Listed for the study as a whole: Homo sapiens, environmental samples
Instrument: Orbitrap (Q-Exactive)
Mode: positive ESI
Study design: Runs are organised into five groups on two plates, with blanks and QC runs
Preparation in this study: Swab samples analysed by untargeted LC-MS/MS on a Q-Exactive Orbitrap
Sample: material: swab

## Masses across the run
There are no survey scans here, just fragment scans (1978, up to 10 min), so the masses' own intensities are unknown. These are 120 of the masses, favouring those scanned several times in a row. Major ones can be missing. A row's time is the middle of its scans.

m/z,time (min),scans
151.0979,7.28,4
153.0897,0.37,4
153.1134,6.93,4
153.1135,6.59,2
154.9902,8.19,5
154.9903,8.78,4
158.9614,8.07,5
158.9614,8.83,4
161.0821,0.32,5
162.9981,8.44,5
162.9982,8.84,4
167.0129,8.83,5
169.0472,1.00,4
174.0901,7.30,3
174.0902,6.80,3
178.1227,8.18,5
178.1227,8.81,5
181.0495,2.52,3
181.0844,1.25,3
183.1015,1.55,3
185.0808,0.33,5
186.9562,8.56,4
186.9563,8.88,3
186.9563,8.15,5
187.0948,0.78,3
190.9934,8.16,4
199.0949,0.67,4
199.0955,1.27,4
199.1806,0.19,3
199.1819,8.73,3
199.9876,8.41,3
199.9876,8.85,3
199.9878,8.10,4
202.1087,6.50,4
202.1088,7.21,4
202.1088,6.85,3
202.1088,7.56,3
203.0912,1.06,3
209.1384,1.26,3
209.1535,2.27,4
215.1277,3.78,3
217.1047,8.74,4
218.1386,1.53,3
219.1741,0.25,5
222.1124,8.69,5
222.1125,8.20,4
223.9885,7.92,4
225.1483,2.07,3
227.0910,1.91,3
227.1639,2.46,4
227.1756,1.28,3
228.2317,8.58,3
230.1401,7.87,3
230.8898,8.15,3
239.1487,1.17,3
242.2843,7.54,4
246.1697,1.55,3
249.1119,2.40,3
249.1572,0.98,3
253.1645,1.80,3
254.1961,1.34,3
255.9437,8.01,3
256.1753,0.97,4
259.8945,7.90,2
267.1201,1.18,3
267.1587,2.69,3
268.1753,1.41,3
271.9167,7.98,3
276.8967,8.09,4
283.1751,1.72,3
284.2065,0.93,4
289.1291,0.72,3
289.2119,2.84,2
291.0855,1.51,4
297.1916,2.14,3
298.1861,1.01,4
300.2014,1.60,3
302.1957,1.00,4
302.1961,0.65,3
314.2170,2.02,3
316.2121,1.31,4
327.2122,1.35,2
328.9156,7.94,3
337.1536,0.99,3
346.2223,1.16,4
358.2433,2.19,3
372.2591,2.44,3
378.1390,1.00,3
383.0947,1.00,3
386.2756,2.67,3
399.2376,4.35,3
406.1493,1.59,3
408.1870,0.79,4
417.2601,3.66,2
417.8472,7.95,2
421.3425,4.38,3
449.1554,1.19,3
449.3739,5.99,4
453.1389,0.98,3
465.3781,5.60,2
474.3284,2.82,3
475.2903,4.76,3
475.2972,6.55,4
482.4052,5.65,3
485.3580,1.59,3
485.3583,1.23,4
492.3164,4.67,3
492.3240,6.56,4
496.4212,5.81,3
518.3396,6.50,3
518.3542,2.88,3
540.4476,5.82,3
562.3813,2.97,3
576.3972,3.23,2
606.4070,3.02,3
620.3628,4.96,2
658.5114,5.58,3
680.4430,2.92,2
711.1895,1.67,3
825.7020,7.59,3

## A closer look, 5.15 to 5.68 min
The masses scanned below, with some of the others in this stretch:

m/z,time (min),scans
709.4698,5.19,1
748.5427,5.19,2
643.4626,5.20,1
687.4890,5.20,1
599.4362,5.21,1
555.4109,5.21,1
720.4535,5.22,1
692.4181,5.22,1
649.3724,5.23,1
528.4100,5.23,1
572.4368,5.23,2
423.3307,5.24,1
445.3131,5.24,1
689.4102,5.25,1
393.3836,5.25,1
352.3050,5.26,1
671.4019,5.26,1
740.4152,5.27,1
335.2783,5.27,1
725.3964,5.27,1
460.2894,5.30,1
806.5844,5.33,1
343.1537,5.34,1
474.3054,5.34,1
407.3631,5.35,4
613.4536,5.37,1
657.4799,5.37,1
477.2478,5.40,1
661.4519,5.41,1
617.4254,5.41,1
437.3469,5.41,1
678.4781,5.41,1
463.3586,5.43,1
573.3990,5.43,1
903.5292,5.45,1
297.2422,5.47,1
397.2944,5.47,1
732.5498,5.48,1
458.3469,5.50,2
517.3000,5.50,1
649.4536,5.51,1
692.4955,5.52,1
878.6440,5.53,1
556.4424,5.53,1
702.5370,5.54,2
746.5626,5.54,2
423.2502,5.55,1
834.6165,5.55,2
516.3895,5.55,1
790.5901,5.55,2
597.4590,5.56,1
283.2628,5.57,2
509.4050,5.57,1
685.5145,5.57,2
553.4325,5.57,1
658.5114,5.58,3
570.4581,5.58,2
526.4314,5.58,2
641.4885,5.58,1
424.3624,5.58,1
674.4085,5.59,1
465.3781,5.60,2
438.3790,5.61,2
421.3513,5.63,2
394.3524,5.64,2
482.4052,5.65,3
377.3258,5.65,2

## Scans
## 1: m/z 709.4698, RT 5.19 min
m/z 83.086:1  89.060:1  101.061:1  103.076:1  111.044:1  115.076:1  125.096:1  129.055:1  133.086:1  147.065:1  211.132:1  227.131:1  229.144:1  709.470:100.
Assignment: Ion C34H70NaO13+, likely [M+Na]+ of C34H70O13; structure open. This ion alone may not settle the call. (p = 0.92).
Annotated peaks: 709.470 C34H70NaO13+ (precursor) | 229.144 C12H21O4+ | 211.132 C12H19O3+ | 147.065 C6H11O4+ | 129.055 C6H9O3+ | 125.096 C8H13O+ | 115.076 C6H11O2+ | 111.044 C6H7O2+ | 103.076 C5H11O2+ | 89.060 C4H9O2+ | 83.086 C6H11+

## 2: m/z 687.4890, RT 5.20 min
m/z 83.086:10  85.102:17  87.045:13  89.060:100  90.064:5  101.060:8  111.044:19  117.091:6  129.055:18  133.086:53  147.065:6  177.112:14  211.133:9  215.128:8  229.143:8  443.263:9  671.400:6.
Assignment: Elutes with scan 1, and together they fit one molecule, C34H70O13, as [M+Na]+ there and [M+H]+ here. [M+H]+ of C34H70O13; a weak lead is CCCCCCCCCCOCCOCCOCCOCCOCCOCCOCCOCCOCCOCCOCCOCCO or something close to it. (p = 0.65).
Annotated peaks: 229.143 C12H21O4+ | 215.128 C11H19O4+ | 211.133 C12H19O3+ | 147.065 C6H11O4+ | 129.055 C6H9O3+ | 117.091 C6H13O2+ | 111.044 C6H7O2+ | 101.060 C5H9O2+ | 89.060 C4H9O2+ | 87.045 C4H7O2+ | 85.102 C6H13+ | 83.086 C6H11+

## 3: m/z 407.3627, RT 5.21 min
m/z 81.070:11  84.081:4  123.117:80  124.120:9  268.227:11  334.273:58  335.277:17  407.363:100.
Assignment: Ion C25H47N2O2+, likely [M+H]+ of C25H46N2O2; structure open. (p = 0.92).
Chance of each structure for C25H46N2O2 [M+H]+: CCCCCCCCCCCCC1CC(=O)N(C2CC(C)(C)NC(C)(C)C2)C1=O 0.45 | CCCCCCCCCCCCC1C(=O)CN(C2CC(C)(C)NC(C)(C)C2)C1=O 0.07 | CCCCCCCCCCCCC1CC(=O)N(C2CC(C)(C)NC(C)C2C)C1=O 0.06 | CCCCCCCCCC(CC)C1CC(=O)N(C2CC(C)(C)NC(C)(C)C2)C1=O 0.03 | something else 0.39
Annotated peaks: 407.363 C25H47N2O2+ (precursor) | 268.227 C16H30NO2+ loss of C9H17N | 123.117 C9H15+ | 84.081 C5H10N+ | 81.070 C6H9+

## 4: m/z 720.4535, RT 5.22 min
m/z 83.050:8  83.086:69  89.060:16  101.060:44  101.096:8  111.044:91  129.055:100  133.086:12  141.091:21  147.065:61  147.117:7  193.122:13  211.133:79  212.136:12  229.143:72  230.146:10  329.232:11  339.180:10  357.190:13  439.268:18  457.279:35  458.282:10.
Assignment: Ion C36H66NO13+, likely [M+NH4]+ of C36H62O13; structure open. (p = 0.93).
Chance of each structure for C36H62O13 [M+NH4]+: O=C(O)CCCCC(=O)OCCCCCCOC(=O)CCCCC(=O)OCCCCCCOC(=O)CCCCC(=O)OCCCCCCO (in silico) 0.12 | something else 0.88
Annotated peaks: 457.279 C24H41O8+ | 439.268 C24H39O7+ | 357.190 C18H29O7+ | 339.180 C18H27O6+ | 229.143 C12H21O4+ | 211.133 C12H19O3+ | 193.122 C12H17O2+ | 147.117 C11H15+ | 147.065 C6H11O4+ | 141.091 C8H13O2+ | 129.055 C6H9O3+ | 111.044 C6H7O2+ | 101.096 C6H13O+ | 101.060 C5H9O2+ | 89.060 C4H9O2+ | 83.086 C6H11+ | 83.050 C5H7O+

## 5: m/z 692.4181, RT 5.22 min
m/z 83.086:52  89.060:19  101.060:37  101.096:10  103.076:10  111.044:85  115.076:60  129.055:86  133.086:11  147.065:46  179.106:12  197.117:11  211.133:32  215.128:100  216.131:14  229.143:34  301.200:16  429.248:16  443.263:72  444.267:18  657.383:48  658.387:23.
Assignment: Ion C34H62NO13+, likely [M+NH4]+ of C34H58O13; structure open. (p = 0.97).
Annotated peaks: 443.263 C23H39O8+ | 429.248 C22H37O8+ | 229.143 C12H21O4+ | 215.128 C11H19O4+ | 211.133 C12H19O3+ | 197.117 C11H17O3+ | 179.106 C11H15O2+ | 147.065 C6H11O4+ | 129.055 C6H9O3+ | 115.076 C6H11O2+ | 111.044 C6H7O2+ | 103.076 C5H11O2+ | 101.096 C6H13O+ | 101.060 C5H9O2+ | 89.060 C4H9O2+ | 83.086 C6H11+

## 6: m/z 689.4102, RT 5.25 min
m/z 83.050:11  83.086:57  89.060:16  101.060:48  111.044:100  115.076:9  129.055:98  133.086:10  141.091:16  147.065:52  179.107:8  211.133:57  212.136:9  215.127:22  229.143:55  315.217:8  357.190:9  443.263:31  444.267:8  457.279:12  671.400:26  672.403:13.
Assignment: Ion C35H61O13+, likely [M+H]+ of C35H60O13; structure open. (p = 0.82).
Annotated peaks: 671.400 C35H59O12+ loss of H2O | 457.279 C24H41O8+ | 443.263 C23H39O8+ | 357.190 C18H29O7+ | 315.217 C17H31O5+ | 229.143 C12H21O4+ | 215.127 C11H19O4+ | 211.133 C12H19O3+ | 179.107 C11H15O2+ | 147.065 C6H11O4+ | 141.091 C8H13O2+ | 129.055 C6H9O3+ | 115.076 C6H11O2+ | 111.044 C6H7O2+ | 101.060 C5H9O2+ | 89.060 C4H9O2+ | 83.086 C6H11+ | 83.050 C5H7O+

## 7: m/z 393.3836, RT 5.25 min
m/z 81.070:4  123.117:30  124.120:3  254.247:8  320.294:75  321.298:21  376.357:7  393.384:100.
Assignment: [M]+ of C25H49N2O; a weak lead is CCCCCC=CCC=CCCCCCCCC(=O)NCCC[N+](C)(C)CC or something close to it. (p = 0.51). Class: Fatty Acyls.
Annotated peaks: 393.384 C25H49N2O+ (precursor) | 376.357 C25H46NO+ loss of NH3 | 320.294 C21H38NO+ loss of C4H11N | 254.247 C16H32NO+ loss of C9H17N | 123.117 C9H15+ | 81.070 C6H9+

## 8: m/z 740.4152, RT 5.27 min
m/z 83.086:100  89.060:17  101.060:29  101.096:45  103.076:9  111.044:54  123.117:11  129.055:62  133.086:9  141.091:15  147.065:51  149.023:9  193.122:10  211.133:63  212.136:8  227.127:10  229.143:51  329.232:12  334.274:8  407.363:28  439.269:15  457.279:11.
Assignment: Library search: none. Ranked ion formulas (unconfirmed): C45H58NO8+, score 0.45. Small ions: 149.023 C8H5O3+, 141.091 C8H13O2+, 129.055 C6H9O3+, 123.117 C9H15+, 111.044 C6H7O2+, 103.076 C5H11O2+, 101.096 C6H13O+, 101.060 C5H9O2+, 89.060 C4H9O2+, 83.086 C6H11+. Possible markers: 89.060 (polyethylene glycol unit).

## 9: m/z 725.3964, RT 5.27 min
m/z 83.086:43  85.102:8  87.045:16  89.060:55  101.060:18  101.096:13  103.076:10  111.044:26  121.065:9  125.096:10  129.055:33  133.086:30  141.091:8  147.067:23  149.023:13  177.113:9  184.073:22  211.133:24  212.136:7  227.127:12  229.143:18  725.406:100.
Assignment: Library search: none. Ranked ion formulas (unconfirmed): C34H61O16+, score 0.24. Small ions: 147.067 C7H7N4+, 141.091 C8H13O2+, 129.055 C6H9O3+, 125.096 C8H13O+, 121.065 C8H9O+, 111.044 C6H7O2+, 103.076 C5H11O2+, 101.096 C6H13O+, 101.060 C5H9O2+, 89.060 C4H9O2+, 87.045 C4H7O2+, 85.102 C6H13+, 83.086 C6H11+. Possible markers: 89.060 (polyethylene glycol unit).

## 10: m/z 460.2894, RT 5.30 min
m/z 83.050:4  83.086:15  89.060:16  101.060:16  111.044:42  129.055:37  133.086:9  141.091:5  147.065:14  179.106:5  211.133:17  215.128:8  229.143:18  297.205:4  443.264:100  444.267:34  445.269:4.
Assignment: Ion C23H42NO8+, likely [M+NH4]+ of C23H38O8; structure open. (p = 0.96).
Chance of each structure for C23H38O8 [M+NH4]+: CC1(C)COC(=O)CCCCC(=O)OCCCCCCOC(=O)CCCCC(=O)OC1 0.17 | CC1(C)CCOC(=O)CCCCC(=O)OCC(C)(C)COC(=O)CCCCC(=O)OC1 (in silico) 0.10 | something else 0.73
Annotated peaks: 443.264 C23H39O8+ loss of NH3 | 229.143 C12H21O4+ | 215.128 C11H19O4+ | 211.133 C12H19O3+ | 179.106 C11H15O2+ | 147.065 C6H11O4+ | 141.091 C8H13O2+ | 129.055 C6H9O3+ | 111.044 C6H7O2+ | 101.060 C5H9O2+ | 89.060 C4H9O2+ | 83.086 C6H11+ | 83.050 C5H7O+

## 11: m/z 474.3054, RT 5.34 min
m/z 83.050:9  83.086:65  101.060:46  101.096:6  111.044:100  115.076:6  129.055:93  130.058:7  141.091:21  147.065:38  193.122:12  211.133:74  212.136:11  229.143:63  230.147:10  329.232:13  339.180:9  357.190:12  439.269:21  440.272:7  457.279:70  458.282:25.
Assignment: Ion formula probably C24H44NO8+. (p = 0.81).
Annotated peaks: 457.279 C24H41O8+ loss of NH3 | 439.269 C24H39O7+ loss of H2O + NH3 | 357.190 C18H29O7+ loss of C6H15NO | 329.232 C18H33O5+ loss of C6H11NO3 | 229.143 C12H21O4+ | 211.133 C12H19O3+ | 193.122 C12H17O2+ | 147.065 C6H11O4+ | 141.091 C8H13O2+ | 129.055 C6H9O3+ | 115.076 C6H11O2+ | 111.044 C6H7O2+ | 101.096 C6H13O+ | 101.060 C5H9O2+ | 83.086 C6H11+ | 83.050 C5H7O+

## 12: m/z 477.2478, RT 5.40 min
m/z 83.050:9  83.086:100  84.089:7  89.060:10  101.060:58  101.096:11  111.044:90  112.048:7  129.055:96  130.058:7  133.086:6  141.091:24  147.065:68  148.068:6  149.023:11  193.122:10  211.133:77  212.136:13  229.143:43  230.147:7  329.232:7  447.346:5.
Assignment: Ion formula probably C26H37O8+. (p = 0.59).
Annotated peaks: 229.143 C12H21O4+ | 211.133 C12H19O3+ | 193.122 C12H17O2+ | 149.023 C8H5O3+ | 147.065 C6H11O4+ | 141.091 C8H13O2+ | 129.055 C6H9O3+ | 111.044 C6H7O2+ | 101.096 C6H13O+ | 101.060 C5H9O2+ | 89.060 C4H9O2+ | 83.086 C6H11+ | 83.050 C5H7O+

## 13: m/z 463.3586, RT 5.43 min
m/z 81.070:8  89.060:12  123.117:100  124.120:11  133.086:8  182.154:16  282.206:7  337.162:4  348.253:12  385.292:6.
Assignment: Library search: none. No confident formula. Small ions: 123.117 C9H15+, 89.060 C4H9O2+, 81.070 C6H9+.

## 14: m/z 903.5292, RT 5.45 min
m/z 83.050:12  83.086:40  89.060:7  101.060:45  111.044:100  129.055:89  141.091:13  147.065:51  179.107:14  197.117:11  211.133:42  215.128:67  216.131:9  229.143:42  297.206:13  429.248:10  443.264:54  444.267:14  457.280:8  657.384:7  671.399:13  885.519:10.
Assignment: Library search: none. No confident formula. Small ions: 141.091 C8H13O2+, 129.055 C6H9O3+, 111.044 C6H7O2+, 101.060 C5H9O2+, 89.060 C4H9O2+, 83.086 C6H11+, 83.050 C5H7O+.

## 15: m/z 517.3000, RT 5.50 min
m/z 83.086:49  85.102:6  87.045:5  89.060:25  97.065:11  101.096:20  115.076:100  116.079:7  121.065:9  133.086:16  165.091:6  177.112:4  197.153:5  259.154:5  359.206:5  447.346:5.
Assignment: Composition C26H45O10+; not identified further. (p = 0.91).
Annotated peaks: 259.154 C13H23O5+ | 197.153 C12H21O2+ | 165.091 C10H13O2+ | 121.065 C8H9O+ | 115.076 C6H11O2+ | 101.096 C6H13O+ | 97.065 C6H9O+ | 89.060 C4H9O2+ | 87.045 C4H7O2+ | 85.102 C6H13+ | 83.086 C6H11+

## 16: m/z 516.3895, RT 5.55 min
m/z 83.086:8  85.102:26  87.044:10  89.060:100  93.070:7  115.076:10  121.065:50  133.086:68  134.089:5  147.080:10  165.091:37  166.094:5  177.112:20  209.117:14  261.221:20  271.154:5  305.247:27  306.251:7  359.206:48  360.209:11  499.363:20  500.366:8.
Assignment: [M+NH4]+ of C28H50O7; a weak lead is CCCCCCCCCCc1ccc(OCCOCCOCCOCCOCCOCCO)cc1 or something close to it. (p = 0.52).
Chance of each structure for C28H50O7 [M+NH4]+: CCCCCCCCCCc1ccc(OCCOCCOCCOCCOCCOCCO)cc1 0.30 | CCCCCCCC(C)(C)c1ccc(OCCOCCOCCOCCOCCOCCO)cc1 (in silico) 0.03 | something else 0.67
Annotated peaks: 499.363 C28H51O7+ loss of NH3 | 271.154 C14H23O5+ | 261.221 C18H29O+ | 209.117 C12H17O3+ | 165.091 C10H13O2+ | 147.080 C10H11O+ | 121.065 C8H9O+ | 115.076 C6H11O2+ | 93.070 C7H9+ | 87.044 C4H7O2+ | 85.102 C6H13+ | 83.086 C6H11+

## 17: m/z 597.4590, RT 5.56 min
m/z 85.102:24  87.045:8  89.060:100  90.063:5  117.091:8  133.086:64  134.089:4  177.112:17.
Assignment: Ion formula probably C31H65O10+. The call may need more than this one scan. (p = 0.67).
Chance of each structure for C31H64O10 [M+H]+: CCCCOC(C)COC(C)COC(C)COC(C)COC(C)COC(C)COC(C)COC(C)COC(C)CO 0.10 | CCCCOCC(C)OCC(C)OCC(C)OCC(C)OCC(C)OCC(C)OCC(C)OCC(C)OCC(C)O 0.10 | something else 0.80
Annotated peaks: 117.091 C6H13O2+ | 89.060 C4H9O2+ | 87.045 C4H7O2+ | 85.102 C6H13+

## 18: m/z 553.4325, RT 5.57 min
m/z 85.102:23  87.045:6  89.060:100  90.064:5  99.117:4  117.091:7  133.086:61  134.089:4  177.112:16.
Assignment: Ion formula probably C29H61O9+. (p = 0.88). Class: Organooxygen compounds.
Annotated peaks: 117.091 C6H13O2+ | 99.117 C7H15+ | 89.060 C4H9O2+ | 87.045 C4H7O2+ | 85.102 C6H13+

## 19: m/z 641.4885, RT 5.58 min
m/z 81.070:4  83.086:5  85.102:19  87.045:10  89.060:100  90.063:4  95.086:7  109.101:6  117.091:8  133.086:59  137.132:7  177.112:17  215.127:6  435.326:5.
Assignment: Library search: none. No confident formula. Small ions: 137.132 C10H17+, 117.091 C6H13O2+, 109.101 C8H13+, 95.086 C7H11+, 89.060 C4H9O2+, 87.045 C4H7O2+, 85.102 C6H13+, 83.086 C6H11+. Possible markers: 89.060 (polyethylene glycol unit).

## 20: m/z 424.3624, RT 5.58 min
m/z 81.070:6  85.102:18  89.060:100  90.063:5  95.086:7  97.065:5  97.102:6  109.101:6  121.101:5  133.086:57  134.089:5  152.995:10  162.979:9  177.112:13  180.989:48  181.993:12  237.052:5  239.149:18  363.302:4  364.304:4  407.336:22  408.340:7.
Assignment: [M+NH4]+ of C22H46O6; a weak lead is Laureth-5, CCCCCCCCCCCCOCCOCCOCCOCCOCCO or something close to it. (p = 0.57). Class: Organooxygen compounds.
Annotated peaks: 239.149 C10H23O6+ loss of C12H27N | 121.101 C9H13+ | 109.101 C8H13+ | 97.102 C7H13+ | 97.065 C6H9O+ | 95.086 C7H11+ | 85.102 C6H13+ | 81.070 C6H9+

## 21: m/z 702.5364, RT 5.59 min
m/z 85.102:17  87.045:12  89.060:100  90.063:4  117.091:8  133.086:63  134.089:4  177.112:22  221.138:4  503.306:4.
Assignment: Ion C35H76NO12+, likely [M+NH4]+ of C35H72O12; structure open. (p = 0.80). Class: Organooxygen compounds.
Chance of each structure for C35H72O12 [M+NH4]+: CCCCCCCCCCCCCOCCOCCOCCOCCOCCOCCOCCOCCOCCOCCOCCO 0.47 | CC(C)CCCCCCCCCCOCCOCCOCCOCCOCCOCCOCCOCCOCCOCCOCCO 0.04 | something else 0.49
Annotated peaks: 503.306 C22H47O12+ loss of C13H29N | 221.138 C10H21O5+ | 117.091 C6H13O2+ | 89.060 C4H9O2+ | 87.045 C4H7O2+ | 85.102 C6H13+

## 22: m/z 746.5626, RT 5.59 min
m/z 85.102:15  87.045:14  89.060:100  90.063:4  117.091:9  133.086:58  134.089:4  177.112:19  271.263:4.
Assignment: [M+NH4]+ of C37H76O13; a weak lead is CCCCCCCCCCCCCOCCOCCOCCOCCOCCOCCOCCOCCOCCOCCOCCOCCO or something close to it. (p = 0.51).
Chance of each structure for C37H76O13 [M+NH4]+: CCCCCCCCCCCCCOCCOCCOCCOCCOCCOCCOCCOCCOCCOCCOCCOCCO 0.37 | CC(C)CCCCCCCCCCOCCOCCOCCOCCOCCOCCOCCOCCOCCOCCOCCOCCO 0.04 | something else 0.59
Annotated peaks: 117.091 C6H13O2+ | 89.060 C4H9O2+ | 87.045 C4H7O2+ | 85.102 C6H13+

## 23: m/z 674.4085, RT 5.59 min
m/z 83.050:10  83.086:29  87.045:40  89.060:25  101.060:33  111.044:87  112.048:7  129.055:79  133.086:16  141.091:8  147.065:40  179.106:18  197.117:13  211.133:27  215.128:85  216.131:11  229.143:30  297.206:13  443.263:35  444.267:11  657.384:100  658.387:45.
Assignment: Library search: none. Ranked ion formulas (unconfirmed): C34H60NO12+, score 0.51. If right, neutral C34H56O12, [M+NH4]+. Assuming C34H60NO12+: assigned ions: 657.384 C34H57O12+, 443.263 C23H39O8+, 297.206 C17H29O4+, 229.143 C12H21O4+, 215.128 C11H19O4+, 211.133 C12H19O3+, 197.117 C11H17O3+, 179.106 C11H15O2+, 147.065 C6H11O4+, 141.091 C8H13O2+, 129.055 C6H9O3+, 111.044 C6H7O2+, 101.060 C5H9O2+, 89.060 C4H9O2+, 87.045 C4H7O2+, 83.086 C6H11+, 83.050 C5H7O+. Losses from the precursor: NH3 to 657.384.

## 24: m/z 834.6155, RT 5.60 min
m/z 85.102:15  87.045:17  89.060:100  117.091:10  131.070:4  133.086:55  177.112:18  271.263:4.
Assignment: [M+NH4]+ of C41H84O15; a weak lead is CCCCCCCCCCCCCOCCOCCOCCOCCOCCOCCOCCOCCOCCOCCOCCOCCOCCOCCO or something close to it. (p = 0.51).
Chance of each structure for C41H84O15 [M+NH4]+: CCCCCCCCCCCCCOCCOCCOCCOCCOCCOCCOCCOCCOCCOCCOCCOCCOCCOCCO 0.37 | CC(C)CCCCCCCCCCOCCOCCOCCOCCOCCOCCOCCOCCOCCOCCOCCOCCOCCOCCO 0.05 | something else 0.58
Annotated peaks: 271.263 C17H35O2+ | 131.070 C6H11O3+ | 117.091 C6H13O2+ | 89.060 C4H9O2+ | 87.045 C4H7O2+ | 85.102 C6H13+

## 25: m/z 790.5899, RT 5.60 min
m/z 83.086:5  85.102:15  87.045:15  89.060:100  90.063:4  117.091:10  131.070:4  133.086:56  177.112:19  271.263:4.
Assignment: Ion C39H84NO14+, likely [M+NH4]+ of C39H80O14; structure open. (p = 0.83).
Chance of each structure for C39H80O14 [M+NH4]+: CCCCCCCCCCCCCOCCOCCOCCOCCOCCOCCOCCOCCOCCOCCOCCOCCOCCO 0.45 | CC(C)CCCCCCCCCCOCCOCCOCCOCCOCCOCCOCCOCCOCCOCCOCCOCCOCCO 0.05 | something else 0.50
Annotated peaks: 131.070 C6H11O3+ | 117.091 C6H13O2+ | 89.060 C4H9O2+ | 87.045 C4H7O2+ | 85.102 C6H13+ | 83.086 C6H11+

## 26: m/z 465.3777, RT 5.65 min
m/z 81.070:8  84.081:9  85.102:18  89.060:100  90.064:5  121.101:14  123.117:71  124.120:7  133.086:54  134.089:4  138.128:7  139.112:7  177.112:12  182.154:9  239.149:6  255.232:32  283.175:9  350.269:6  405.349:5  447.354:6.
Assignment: [M+H]+ of C25H52O7; a weak lead is CCCCCCCOCCOCCOCCOCCOCCOCCOCCCCCC or something close to it. (p = 0.50). Class: Organooxygen compounds. This scan alone may not settle the call.
Annotated peaks: 283.175 C12H27O7+ loss of C13H26 | 255.232 C16H31O2+ | 239.149 C10H23O6+ | 139.112 C9H15O+ | 123.117 C9H15+ | 121.101 C9H13+ | 85.102 C6H13+ | 81.070 C6H9+

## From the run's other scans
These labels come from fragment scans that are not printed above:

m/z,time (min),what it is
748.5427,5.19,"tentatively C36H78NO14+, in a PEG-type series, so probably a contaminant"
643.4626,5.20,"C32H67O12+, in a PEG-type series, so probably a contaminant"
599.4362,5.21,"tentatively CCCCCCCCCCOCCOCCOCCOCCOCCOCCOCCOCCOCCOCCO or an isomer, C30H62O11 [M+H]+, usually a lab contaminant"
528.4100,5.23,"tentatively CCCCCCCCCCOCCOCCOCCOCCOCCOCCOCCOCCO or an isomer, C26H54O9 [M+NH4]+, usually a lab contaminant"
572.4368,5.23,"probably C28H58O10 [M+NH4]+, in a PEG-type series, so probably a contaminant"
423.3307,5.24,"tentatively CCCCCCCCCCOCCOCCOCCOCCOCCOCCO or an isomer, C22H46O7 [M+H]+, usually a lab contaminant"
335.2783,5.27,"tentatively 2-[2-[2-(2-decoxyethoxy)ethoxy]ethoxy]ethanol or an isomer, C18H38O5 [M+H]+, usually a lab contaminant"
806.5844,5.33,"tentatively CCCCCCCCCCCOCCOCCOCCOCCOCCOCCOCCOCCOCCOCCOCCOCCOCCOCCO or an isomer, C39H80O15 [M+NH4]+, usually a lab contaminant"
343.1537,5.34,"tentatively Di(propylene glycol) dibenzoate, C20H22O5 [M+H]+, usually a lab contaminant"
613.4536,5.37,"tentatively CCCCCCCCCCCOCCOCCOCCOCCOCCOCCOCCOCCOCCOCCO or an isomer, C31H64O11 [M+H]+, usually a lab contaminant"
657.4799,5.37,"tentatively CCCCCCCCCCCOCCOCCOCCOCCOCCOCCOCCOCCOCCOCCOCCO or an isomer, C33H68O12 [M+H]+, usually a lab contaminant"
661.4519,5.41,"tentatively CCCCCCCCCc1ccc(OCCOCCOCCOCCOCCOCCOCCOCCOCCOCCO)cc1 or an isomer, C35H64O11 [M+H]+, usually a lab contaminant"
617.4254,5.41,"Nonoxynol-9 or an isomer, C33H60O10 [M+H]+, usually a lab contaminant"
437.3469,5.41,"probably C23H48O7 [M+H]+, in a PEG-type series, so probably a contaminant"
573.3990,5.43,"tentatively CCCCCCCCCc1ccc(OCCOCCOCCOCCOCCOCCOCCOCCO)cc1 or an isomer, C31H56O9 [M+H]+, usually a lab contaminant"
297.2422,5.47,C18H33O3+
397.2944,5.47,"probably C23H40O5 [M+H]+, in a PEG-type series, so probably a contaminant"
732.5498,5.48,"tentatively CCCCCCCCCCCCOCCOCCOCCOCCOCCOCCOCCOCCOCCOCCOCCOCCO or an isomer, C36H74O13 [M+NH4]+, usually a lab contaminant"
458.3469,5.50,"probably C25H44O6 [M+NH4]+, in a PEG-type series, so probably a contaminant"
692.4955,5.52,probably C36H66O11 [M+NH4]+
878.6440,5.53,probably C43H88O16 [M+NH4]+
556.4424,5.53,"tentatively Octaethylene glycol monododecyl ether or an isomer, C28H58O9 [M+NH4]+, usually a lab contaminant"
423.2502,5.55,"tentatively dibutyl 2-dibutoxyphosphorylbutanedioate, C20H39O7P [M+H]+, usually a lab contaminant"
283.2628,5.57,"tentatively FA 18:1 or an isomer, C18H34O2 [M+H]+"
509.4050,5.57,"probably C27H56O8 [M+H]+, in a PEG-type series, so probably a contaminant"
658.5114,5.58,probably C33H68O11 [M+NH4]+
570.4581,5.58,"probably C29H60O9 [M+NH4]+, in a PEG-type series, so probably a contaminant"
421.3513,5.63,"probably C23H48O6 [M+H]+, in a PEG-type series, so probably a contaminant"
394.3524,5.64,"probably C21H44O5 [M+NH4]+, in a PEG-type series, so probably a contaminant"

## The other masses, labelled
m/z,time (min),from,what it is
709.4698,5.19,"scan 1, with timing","probably [M+Na]+ of the molecule that gives 687.4890 (C34H70O13), usually a lab contaminant"
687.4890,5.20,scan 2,"tentatively CCCCCCCCCCOCCOCCOCCOCCOCCOCCOCCOCCOCCOCCOCCOCCO or an isomer, C34H70O13 [M+H]+, usually a lab contaminant"
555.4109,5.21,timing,"probably [M+H]+ of the molecule that gives 572.4368 (C28H58O10), in a PEG-type series, so probably a contaminant"
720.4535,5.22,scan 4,probably C36H62O13 [M+NH4]+
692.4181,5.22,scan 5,probably C34H58O13 [M+NH4]+
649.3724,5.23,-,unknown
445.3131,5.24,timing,"probably [M+Na]+ of the molecule that gives 423.3307 (tentatively CCCCCCCCCCOCCOCCOCCOCCOCCOCCO or an isomer), usually a lab contaminant"
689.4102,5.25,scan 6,probably C35H60O13 [M+H]+
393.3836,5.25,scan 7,"tentatively CCCCCC=CCC=CCCCCCCCC(=O)NCCC[N+](C)(C)CC or an isomer, C25H49N2O [M]+, usually a lab contaminant"
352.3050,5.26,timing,"probably [M+NH4]+ of the molecule that gives 335.2783 (C18H38O5), usually a lab contaminant"
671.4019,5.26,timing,probably [M+H-H2O]+ of the molecule that gives 689.4102 (C35H60O13)
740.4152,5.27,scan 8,unknown
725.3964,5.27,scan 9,unknown
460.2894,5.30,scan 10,probably C23H38O8 [M+NH4]+
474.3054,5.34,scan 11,tentatively C24H44NO8+
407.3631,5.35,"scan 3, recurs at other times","probably C25H46N2O2 [M+H]+ (perhaps background, or a peak's tail)"
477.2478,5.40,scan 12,tentatively C26H37O8+
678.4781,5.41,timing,"probably [M+NH4]+ of the molecule that gives 661.4519 (C35H64O11), usually a lab contaminant"
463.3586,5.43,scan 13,unknown
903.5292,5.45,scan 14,unknown
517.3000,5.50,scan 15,C26H45O10+
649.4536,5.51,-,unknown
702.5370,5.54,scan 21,probably C35H72O12 [M+NH4]+
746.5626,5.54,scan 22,"tentatively CCCCCCCCCCCCCOCCOCCOCCOCCOCCOCCOCCOCCOCCOCCOCCOCCO or an isomer, C37H76O13 [M+NH4]+, usually a lab contaminant"
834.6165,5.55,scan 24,"tentatively CCCCCCCCCCCCCOCCOCCOCCOCCOCCOCCOCCOCCOCCOCCOCCOCCOCCOCCO or an isomer, C41H84O15 [M+NH4]+, usually a lab contaminant"
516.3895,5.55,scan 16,"tentatively CCCCCCCCCCc1ccc(OCCOCCOCCOCCOCCOCCO)cc1 or an isomer, C28H50O7 [M+NH4]+, usually a lab contaminant"
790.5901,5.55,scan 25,probably C39H80O14 [M+NH4]+
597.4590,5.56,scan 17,"tentatively C31H65O10+, in a PEG-type series, so probably a contaminant"
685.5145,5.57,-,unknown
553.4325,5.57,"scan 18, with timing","probably [M+H]+ of the molecule that gives 570.4581 (C29H60O9), in a PEG-type series, so probably a contaminant"
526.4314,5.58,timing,"probably [M+NH4]+ of the molecule that gives 509.4050 (C27H56O8), in a PEG-type series, so probably a contaminant"
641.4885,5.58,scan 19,unknown
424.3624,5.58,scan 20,"tentatively Laureth-5 or an isomer, C22H46O6 [M+NH4]+, usually a lab contaminant"
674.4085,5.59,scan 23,unknown
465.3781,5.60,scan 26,"tentatively CCCCCCCOCCOCCOCCOCCOCCOCCOCCCCCC or an isomer, C25H52O7 [M+H]+, usually a lab contaminant"
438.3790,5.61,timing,"probably [M+NH4]+ of the molecule that gives 421.3513 (C23H48O6), in a PEG-type series, so probably a contaminant"
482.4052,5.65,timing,"probably [M+NH4]+ of the molecule that gives 465.3781 (tentatively CCCCCCCOCCOCCOCCOCCOCCOCCOCCCCCC or an isomer), usually a lab contaminant"
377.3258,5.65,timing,"probably [M+H]+ of the molecule that gives 394.3524 (C21H44O5), in a PEG-type series, so probably a contaminant"

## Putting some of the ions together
- At 5.20 min, 2 masses probably come from one molecule, tentatively CCCCCCCCCCOCCOCCOCCOCCOCCOCCOCCOCCOCCOCCOCCOCCO or an isomer (C34H70O13), usually a lab contaminant: 687.4890 [M+H]+ and 709.4698 [M+Na]+.
- At 5.23 min, 2 masses probably come from one molecule, C28H58O10, in a PEG-type series, so probably a contaminant: 572.4368 [M+NH4]+ and 555.4109 [M+H]+.
- At 5.24 min, 2 masses probably come from one molecule, tentatively CCCCCCCCCCOCCOCCOCCOCCOCCOCCO or an isomer (C22H46O7), usually a lab contaminant: 423.3307 [M+H]+ and 445.3131 [M+Na]+.
- At 5.25 min, 2 masses probably come from one molecule, C35H60O13: 689.4102 [M+H]+ and 671.4019 [M+H-H2O]+.
- At 5.27 min, 2 masses probably come from one molecule, tentatively 2-[2-[2-(2-decoxyethoxy)ethoxy]ethoxy]ethanol or an isomer (C18H38O5), usually a lab contaminant: 335.2783 [M+H]+ and 352.3050 [M+NH4]+.
- At 5.41 min, 2 masses probably come from one molecule, tentatively CCCCCCCCCc1ccc(OCCOCCOCCOCCOCCOCCOCCOCCOCCOCCO)cc1 or an isomer (C35H64O11), usually a lab contaminant: 661.4519 [M+H]+ and 678.4781 [M+NH4]+.
- At 5.57 min, 2 masses probably come from one molecule, C27H56O8, in a PEG-type series, so probably a contaminant: 509.4050 [M+H]+ and 526.4314 [M+NH4]+.
- At 5.58 min, 2 masses probably come from one molecule, C29H60O9, in a PEG-type series, so probably a contaminant: 570.4581 [M+NH4]+ and 553.4325 [M+H]+.
- At 5.60 min, 2 masses probably come from one molecule, tentatively CCCCCCCOCCOCCOCCOCCOCCOCCOCCCCCC or an isomer (C25H52O7), usually a lab contaminant: 465.3781 [M+H]+ and 482.4052 [M+NH4]+.
- At 5.63 min, 2 masses probably come from one molecule, C23H48O6, in a PEG-type series, so probably a contaminant: 421.3513 [M+H]+ and 438.3790 [M+NH4]+.
- At 5.64 min, 2 masses probably come from one molecule, C21H44O5, in a PEG-type series, so probably a contaminant: 394.3524 [M+NH4]+ and 377.3258 [M+H]+.